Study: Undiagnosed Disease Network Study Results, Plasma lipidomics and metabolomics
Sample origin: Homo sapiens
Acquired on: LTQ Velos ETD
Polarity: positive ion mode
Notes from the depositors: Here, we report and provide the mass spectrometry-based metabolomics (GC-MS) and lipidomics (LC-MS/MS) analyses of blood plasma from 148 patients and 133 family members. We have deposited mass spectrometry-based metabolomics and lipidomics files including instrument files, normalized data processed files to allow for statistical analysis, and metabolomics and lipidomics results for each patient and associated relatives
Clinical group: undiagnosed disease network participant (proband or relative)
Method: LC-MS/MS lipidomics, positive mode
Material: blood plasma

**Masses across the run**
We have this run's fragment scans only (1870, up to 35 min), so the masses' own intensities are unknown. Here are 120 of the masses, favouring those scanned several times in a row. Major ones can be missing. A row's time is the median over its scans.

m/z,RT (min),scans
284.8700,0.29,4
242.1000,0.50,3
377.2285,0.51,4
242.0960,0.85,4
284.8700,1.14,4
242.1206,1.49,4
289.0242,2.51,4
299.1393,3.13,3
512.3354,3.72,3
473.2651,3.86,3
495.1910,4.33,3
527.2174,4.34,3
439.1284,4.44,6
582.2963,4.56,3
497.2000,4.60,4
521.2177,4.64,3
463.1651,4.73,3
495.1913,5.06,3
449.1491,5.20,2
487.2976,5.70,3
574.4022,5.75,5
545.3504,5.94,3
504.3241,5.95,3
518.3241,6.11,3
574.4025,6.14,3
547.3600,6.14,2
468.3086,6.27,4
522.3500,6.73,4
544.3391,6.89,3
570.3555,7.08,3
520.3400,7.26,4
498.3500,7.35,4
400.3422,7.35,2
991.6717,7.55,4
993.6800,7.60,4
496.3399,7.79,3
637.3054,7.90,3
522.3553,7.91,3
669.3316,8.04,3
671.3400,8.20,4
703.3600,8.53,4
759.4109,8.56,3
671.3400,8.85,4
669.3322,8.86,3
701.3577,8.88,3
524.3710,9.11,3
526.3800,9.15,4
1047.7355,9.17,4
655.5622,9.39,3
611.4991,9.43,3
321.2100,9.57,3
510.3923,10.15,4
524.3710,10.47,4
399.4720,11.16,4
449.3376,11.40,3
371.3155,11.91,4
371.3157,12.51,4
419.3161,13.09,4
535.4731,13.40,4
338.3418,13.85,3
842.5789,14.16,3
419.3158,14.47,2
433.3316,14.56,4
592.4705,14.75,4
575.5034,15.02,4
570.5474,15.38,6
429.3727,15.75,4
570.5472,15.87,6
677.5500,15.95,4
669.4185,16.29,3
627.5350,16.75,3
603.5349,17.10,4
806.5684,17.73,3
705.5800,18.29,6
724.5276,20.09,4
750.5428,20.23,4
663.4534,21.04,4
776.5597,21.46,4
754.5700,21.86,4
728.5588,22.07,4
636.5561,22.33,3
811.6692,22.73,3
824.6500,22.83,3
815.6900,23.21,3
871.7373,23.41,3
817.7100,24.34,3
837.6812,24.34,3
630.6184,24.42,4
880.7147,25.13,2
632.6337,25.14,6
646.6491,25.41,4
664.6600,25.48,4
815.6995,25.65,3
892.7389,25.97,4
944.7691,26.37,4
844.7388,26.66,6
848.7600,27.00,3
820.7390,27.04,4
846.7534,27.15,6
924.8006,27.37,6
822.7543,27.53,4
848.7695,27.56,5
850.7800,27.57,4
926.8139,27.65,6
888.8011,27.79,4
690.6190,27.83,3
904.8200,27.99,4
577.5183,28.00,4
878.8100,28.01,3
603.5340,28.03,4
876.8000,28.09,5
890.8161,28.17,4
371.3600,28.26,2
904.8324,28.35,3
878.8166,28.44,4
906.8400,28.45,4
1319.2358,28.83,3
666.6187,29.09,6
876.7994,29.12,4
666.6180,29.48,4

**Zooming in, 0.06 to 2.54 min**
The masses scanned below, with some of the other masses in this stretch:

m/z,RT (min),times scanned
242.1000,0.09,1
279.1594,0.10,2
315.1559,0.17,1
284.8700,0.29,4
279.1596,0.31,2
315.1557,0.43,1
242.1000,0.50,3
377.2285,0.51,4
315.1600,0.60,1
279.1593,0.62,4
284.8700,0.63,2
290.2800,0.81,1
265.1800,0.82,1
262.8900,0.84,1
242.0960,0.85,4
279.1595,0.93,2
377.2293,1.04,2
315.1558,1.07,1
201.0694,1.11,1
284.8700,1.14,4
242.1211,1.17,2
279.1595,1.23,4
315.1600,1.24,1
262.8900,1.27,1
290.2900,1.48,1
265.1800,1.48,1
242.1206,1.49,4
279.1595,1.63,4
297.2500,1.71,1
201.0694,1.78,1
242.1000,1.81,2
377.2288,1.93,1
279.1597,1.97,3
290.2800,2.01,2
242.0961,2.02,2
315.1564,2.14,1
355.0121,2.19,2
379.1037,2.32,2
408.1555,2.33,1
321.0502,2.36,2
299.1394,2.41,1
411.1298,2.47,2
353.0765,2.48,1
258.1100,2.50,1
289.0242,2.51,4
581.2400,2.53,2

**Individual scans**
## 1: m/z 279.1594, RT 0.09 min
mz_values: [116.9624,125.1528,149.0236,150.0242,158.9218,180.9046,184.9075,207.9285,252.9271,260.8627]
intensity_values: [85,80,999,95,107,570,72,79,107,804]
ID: The ion is C16H23O4+. This scan alone may not settle the call.

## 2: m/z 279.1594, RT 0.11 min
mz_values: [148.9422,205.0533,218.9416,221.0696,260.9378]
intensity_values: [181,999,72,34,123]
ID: The ion is C16H23O4+. This scan alone may not settle the call. Some main peaks are unassigned, so the spectrum may be mixed.

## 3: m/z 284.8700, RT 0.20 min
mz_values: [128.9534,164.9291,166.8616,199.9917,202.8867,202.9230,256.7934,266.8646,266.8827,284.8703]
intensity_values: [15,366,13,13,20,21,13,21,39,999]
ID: Likely inorganic or metal-containing ion. Estimated probability 0.80.

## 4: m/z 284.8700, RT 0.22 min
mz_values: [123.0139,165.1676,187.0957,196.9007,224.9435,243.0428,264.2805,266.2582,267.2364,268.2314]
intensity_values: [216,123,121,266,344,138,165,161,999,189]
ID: Likely inorganic or metal-containing ion. This scan alone may not settle the call. Estimated probability 0.78.

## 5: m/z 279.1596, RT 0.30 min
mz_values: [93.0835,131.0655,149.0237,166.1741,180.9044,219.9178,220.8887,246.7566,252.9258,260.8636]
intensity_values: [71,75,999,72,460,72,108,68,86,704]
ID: The ion is C16H23O4+. This scan alone may not settle the call.

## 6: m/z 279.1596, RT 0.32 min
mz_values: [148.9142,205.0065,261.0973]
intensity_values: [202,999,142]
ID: Tentative composition C16H23O4+. This scan alone may not settle the call. Some main peaks are unassigned, so the spectrum may be mixed.

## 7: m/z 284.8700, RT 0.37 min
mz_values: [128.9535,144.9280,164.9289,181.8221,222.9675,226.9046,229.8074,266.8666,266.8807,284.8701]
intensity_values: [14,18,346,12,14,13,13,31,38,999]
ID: Likely inorganic or metal-containing ion. Estimated probability 0.80.

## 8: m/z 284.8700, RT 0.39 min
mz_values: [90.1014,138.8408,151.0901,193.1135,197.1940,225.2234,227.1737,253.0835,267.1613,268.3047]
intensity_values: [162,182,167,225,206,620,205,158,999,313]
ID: Likely inorganic or metal-containing ion. This scan alone may not settle the call. Estimated probability 0.78.

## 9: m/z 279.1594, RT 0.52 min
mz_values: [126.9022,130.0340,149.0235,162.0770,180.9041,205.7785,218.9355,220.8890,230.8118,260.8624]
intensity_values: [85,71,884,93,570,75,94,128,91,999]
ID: The ion is C16H23O4+. This scan alone may not settle the call.

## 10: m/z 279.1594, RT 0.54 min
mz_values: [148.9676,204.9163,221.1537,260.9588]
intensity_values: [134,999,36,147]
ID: The ion is C16H23O4+. This scan alone may not settle the call. Some main peaks are unassigned, so the spectrum may be mixed.

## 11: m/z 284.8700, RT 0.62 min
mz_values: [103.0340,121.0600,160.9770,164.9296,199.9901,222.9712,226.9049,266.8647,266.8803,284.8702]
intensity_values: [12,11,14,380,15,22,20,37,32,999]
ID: Likely inorganic or metal-containing ion. Estimated probability 0.80.

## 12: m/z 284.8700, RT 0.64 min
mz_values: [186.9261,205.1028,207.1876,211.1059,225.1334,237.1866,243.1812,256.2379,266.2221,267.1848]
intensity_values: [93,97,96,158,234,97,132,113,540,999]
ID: Likely inorganic or metal-containing ion. This scan alone may not settle the call. Estimated probability 0.78.

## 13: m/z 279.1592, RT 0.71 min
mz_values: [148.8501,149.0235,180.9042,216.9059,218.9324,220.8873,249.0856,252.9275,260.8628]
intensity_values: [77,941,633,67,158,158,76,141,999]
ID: The ion is C16H23O4+. This scan alone may not settle the call.

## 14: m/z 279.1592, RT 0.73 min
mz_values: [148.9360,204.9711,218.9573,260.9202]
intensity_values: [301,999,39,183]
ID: The ion is C16H23O4+. This scan alone may not settle the call. Some main peaks are unassigned, so the spectrum may be mixed.

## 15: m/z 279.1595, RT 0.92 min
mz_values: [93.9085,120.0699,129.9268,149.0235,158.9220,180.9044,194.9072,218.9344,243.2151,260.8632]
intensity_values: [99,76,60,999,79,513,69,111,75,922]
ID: The ion is C16H23O4+. This scan alone may not settle the call.

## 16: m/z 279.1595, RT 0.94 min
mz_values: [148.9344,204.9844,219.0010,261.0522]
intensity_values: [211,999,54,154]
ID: The ion is C16H23O4+. This scan alone may not settle the call. Some main peaks are unassigned, so the spectrum may be mixed.

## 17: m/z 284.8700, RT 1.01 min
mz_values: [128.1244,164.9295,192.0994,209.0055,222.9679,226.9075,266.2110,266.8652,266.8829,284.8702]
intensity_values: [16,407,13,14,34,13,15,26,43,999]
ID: Likely inorganic or metal-containing ion. Estimated probability 0.80.

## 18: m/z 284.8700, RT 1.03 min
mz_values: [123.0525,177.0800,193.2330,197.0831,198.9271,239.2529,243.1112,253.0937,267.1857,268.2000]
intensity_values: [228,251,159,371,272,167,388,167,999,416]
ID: Likely inorganic or metal-containing ion. This scan alone may not settle the call. Estimated probability 0.78.

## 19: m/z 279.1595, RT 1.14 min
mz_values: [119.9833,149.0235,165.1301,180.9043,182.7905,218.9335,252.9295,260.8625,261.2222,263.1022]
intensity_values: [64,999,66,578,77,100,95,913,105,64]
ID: The ion is C16H23O4+. This scan alone may not settle the call.

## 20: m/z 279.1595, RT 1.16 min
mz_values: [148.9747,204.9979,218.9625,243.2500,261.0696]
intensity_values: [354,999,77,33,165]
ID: Tentative composition C16H23O4+. This scan alone may not settle the call. Some main peaks are unassigned, so the spectrum may be mixed.

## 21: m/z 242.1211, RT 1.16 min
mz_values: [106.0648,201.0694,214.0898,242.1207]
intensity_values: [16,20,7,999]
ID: Tentative composition C12H20NO2S+. This scan alone may not settle the call. Estimated probability 0.70.
Peaks:
106.0648 C7H8N+
214.0898 C10H16NO2S+ loss of C2H4
242.1207 C12H20NO2S+ (precursor)

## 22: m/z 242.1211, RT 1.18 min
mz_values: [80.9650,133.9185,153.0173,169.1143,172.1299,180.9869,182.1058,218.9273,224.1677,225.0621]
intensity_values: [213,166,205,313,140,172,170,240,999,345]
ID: Tentative composition C12H20NO2S+. This scan alone may not settle the call. Some main peaks are unassigned, so the spectrum may be mixed.

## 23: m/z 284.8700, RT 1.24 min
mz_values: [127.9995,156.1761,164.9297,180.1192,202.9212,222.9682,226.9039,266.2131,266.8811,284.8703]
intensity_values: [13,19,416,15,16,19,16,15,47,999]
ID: Likely inorganic or metal-containing ion. Estimated probability 0.80.

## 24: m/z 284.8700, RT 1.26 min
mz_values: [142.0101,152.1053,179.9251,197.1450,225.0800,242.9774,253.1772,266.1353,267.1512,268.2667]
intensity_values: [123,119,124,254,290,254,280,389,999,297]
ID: Likely inorganic or metal-containing ion. This scan alone may not settle the call. Estimated probability 0.78.

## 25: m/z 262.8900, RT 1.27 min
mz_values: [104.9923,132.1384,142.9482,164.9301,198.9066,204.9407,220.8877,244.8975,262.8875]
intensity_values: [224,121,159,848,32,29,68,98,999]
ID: Likely inorganic or metal-containing ion. Estimated probability 0.80.

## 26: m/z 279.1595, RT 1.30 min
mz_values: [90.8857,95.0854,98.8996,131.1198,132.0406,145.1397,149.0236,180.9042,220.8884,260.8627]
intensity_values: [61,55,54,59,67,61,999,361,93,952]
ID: The ion is C16H23O4+. This scan alone may not settle the call.

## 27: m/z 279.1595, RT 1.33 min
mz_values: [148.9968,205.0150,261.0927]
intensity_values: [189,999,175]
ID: Tentative composition C16H23O4+. This scan alone may not settle the call. Some main peaks are unassigned, so the spectrum may be mixed.

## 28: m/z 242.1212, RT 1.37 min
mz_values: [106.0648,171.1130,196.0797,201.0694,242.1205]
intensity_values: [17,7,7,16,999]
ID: C12H20NO2S+; most likely C12H19NO2S as [M+H]+. No structure assigned. This scan alone may not settle the call. Estimated probability 0.71.
Peaks:
106.0648 C7H8N+
196.0797 C10H14NOS+ loss of C2H6O
242.1205 C12H20NO2S+ (precursor)

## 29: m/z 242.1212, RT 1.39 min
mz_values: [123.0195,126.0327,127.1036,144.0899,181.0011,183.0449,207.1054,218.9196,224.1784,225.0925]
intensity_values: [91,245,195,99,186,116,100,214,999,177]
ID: Tentative composition C12H20NO2S+. This scan alone may not settle the call. Some main peaks are unassigned, so the spectrum may be mixed.

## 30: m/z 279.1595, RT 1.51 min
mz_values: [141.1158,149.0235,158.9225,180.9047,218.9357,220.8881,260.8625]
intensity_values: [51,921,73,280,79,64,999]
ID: The ion is C16H23O4+. This scan alone may not settle the call.

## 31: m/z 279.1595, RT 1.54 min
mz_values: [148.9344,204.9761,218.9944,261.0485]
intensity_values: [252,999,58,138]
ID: Tentative composition C16H23O4+. This scan alone may not settle the call. Some main peaks are unassigned, so the spectrum may be mixed.

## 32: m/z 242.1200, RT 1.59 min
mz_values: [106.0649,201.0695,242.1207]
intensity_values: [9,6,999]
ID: Tentative composition C12H20NO2S+. This scan alone may not settle the call. Estimated probability 0.72.
Peaks:
106.0649 C7H8N+
242.1207 C12H20NO2S+ (precursor)

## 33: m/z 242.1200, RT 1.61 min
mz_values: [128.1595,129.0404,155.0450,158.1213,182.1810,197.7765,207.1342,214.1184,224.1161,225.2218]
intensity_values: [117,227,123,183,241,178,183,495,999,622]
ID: Tentative composition C12H20NO2S+. This scan alone may not settle the call. Some main peaks are unassigned, so the spectrum may be mixed.

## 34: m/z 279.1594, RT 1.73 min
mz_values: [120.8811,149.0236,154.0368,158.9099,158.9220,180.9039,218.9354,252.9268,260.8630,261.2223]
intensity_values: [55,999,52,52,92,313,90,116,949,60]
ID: The ion is C16H23O4+. This scan alone may not settle the call.

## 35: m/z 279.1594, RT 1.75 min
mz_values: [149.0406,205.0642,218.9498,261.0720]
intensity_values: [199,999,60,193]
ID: The ion is C16H23O4+. This scan alone may not settle the call. Some main peaks are unassigned, so the spectrum may be mixed.

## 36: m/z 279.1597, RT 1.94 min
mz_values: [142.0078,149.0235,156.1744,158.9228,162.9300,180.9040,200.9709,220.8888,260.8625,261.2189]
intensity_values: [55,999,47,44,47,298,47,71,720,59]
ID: The ion is C16H23O4+. This scan alone may not settle the call.

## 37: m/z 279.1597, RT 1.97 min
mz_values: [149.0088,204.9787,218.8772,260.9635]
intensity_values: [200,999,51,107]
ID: The ion is C16H23O4+. This scan alone may not settle the call. Some main peaks are unassigned, so the spectrum may be mixed.

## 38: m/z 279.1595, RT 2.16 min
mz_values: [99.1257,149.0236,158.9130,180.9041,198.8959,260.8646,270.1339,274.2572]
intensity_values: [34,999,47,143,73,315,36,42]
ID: C16H23O4+; most likely C16H22O4 as [M+H]+. No structure assigned. Estimated probability 0.86. Class: Benzene and substituted derivatives.
Peaks:
149.0236 C8H5O3+

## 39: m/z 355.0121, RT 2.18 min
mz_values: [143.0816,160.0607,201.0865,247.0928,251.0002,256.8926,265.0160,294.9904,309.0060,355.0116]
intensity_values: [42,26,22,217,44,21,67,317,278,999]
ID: Losses from the precursor: CH2O2 to 309.0060, C2H4O2 to 294.9904. Low-mass fragments fit 143.0816 C6H11N2O2+.

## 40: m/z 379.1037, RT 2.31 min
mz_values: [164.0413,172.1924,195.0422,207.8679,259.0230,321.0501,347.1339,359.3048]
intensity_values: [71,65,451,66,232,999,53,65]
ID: Candidate ion formulas, none certain: C19H15N4O5+ 0.13.

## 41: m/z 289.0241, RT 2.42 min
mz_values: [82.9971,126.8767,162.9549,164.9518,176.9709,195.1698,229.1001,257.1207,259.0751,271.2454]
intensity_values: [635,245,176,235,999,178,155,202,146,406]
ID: The ion is C7H15O8P2+. This scan alone may not settle the call. Some main peaks are unassigned, so the spectrum may be mixed.

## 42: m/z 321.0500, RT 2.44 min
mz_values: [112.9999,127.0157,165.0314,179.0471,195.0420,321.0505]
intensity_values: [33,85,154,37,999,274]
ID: Candidate ion formulas, none certain: C8H19O9P2+ 0.72; C14H15ClNaO5+ 0.14. The first would be C8H18O9P2 as [M+H]+. If C8H19O9P2+: assigned ions: 195.0420 C6H12O5P+, 165.0314 C5H10O4P+, 127.0157 C2H8O4P+.

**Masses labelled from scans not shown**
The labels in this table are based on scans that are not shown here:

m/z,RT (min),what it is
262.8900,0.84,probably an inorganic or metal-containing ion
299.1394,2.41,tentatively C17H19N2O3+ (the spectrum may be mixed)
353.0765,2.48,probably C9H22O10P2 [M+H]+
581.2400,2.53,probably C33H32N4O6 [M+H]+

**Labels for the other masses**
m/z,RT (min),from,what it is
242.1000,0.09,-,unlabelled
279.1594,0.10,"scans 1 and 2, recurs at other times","probably C16H23O4+ (perhaps background, or a peak's tail)"
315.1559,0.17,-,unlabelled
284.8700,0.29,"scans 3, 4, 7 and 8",probably an inorganic or metal-containing ion
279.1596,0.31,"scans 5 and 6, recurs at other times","probably C16H23O4+ (perhaps background, or a peak's tail)"
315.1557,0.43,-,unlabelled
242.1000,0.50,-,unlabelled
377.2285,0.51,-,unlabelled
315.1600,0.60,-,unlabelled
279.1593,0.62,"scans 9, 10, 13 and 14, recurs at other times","probably C16H23O4+ (perhaps background, or a peak's tail)"
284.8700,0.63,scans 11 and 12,probably an inorganic or metal-containing ion
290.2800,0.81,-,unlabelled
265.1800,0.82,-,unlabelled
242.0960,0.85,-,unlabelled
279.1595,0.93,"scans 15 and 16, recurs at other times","probably C16H23O4+ (perhaps background, or a peak's tail)"
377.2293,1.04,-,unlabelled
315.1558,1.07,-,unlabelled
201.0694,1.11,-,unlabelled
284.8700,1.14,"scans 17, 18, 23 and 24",probably an inorganic or metal-containing ion
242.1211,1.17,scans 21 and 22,tentatively C12H20NO2S+
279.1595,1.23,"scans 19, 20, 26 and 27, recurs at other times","probably C16H23O4+ (perhaps background, or a peak's tail)"
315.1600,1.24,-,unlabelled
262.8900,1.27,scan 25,probably an inorganic or metal-containing ion
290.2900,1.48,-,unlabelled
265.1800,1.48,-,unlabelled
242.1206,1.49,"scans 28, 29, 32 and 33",probably C12H19NO2S [M+H]+
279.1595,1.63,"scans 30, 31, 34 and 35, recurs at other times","probably C16H23O4+ (perhaps background, or a peak's tail)"
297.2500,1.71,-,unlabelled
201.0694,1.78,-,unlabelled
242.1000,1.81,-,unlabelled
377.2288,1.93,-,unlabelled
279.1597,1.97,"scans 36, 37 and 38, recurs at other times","probably C16H22O4 [M+H]+ (perhaps background, or a peak's tail)"
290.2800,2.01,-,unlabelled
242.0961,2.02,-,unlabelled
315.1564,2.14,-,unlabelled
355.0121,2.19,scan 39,unlabelled
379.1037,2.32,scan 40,unlabelled
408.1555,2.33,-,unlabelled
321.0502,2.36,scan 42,unlabelled
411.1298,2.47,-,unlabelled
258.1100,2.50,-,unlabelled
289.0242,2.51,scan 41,probably C7H15O8P2+ (the spectrum may be mixed)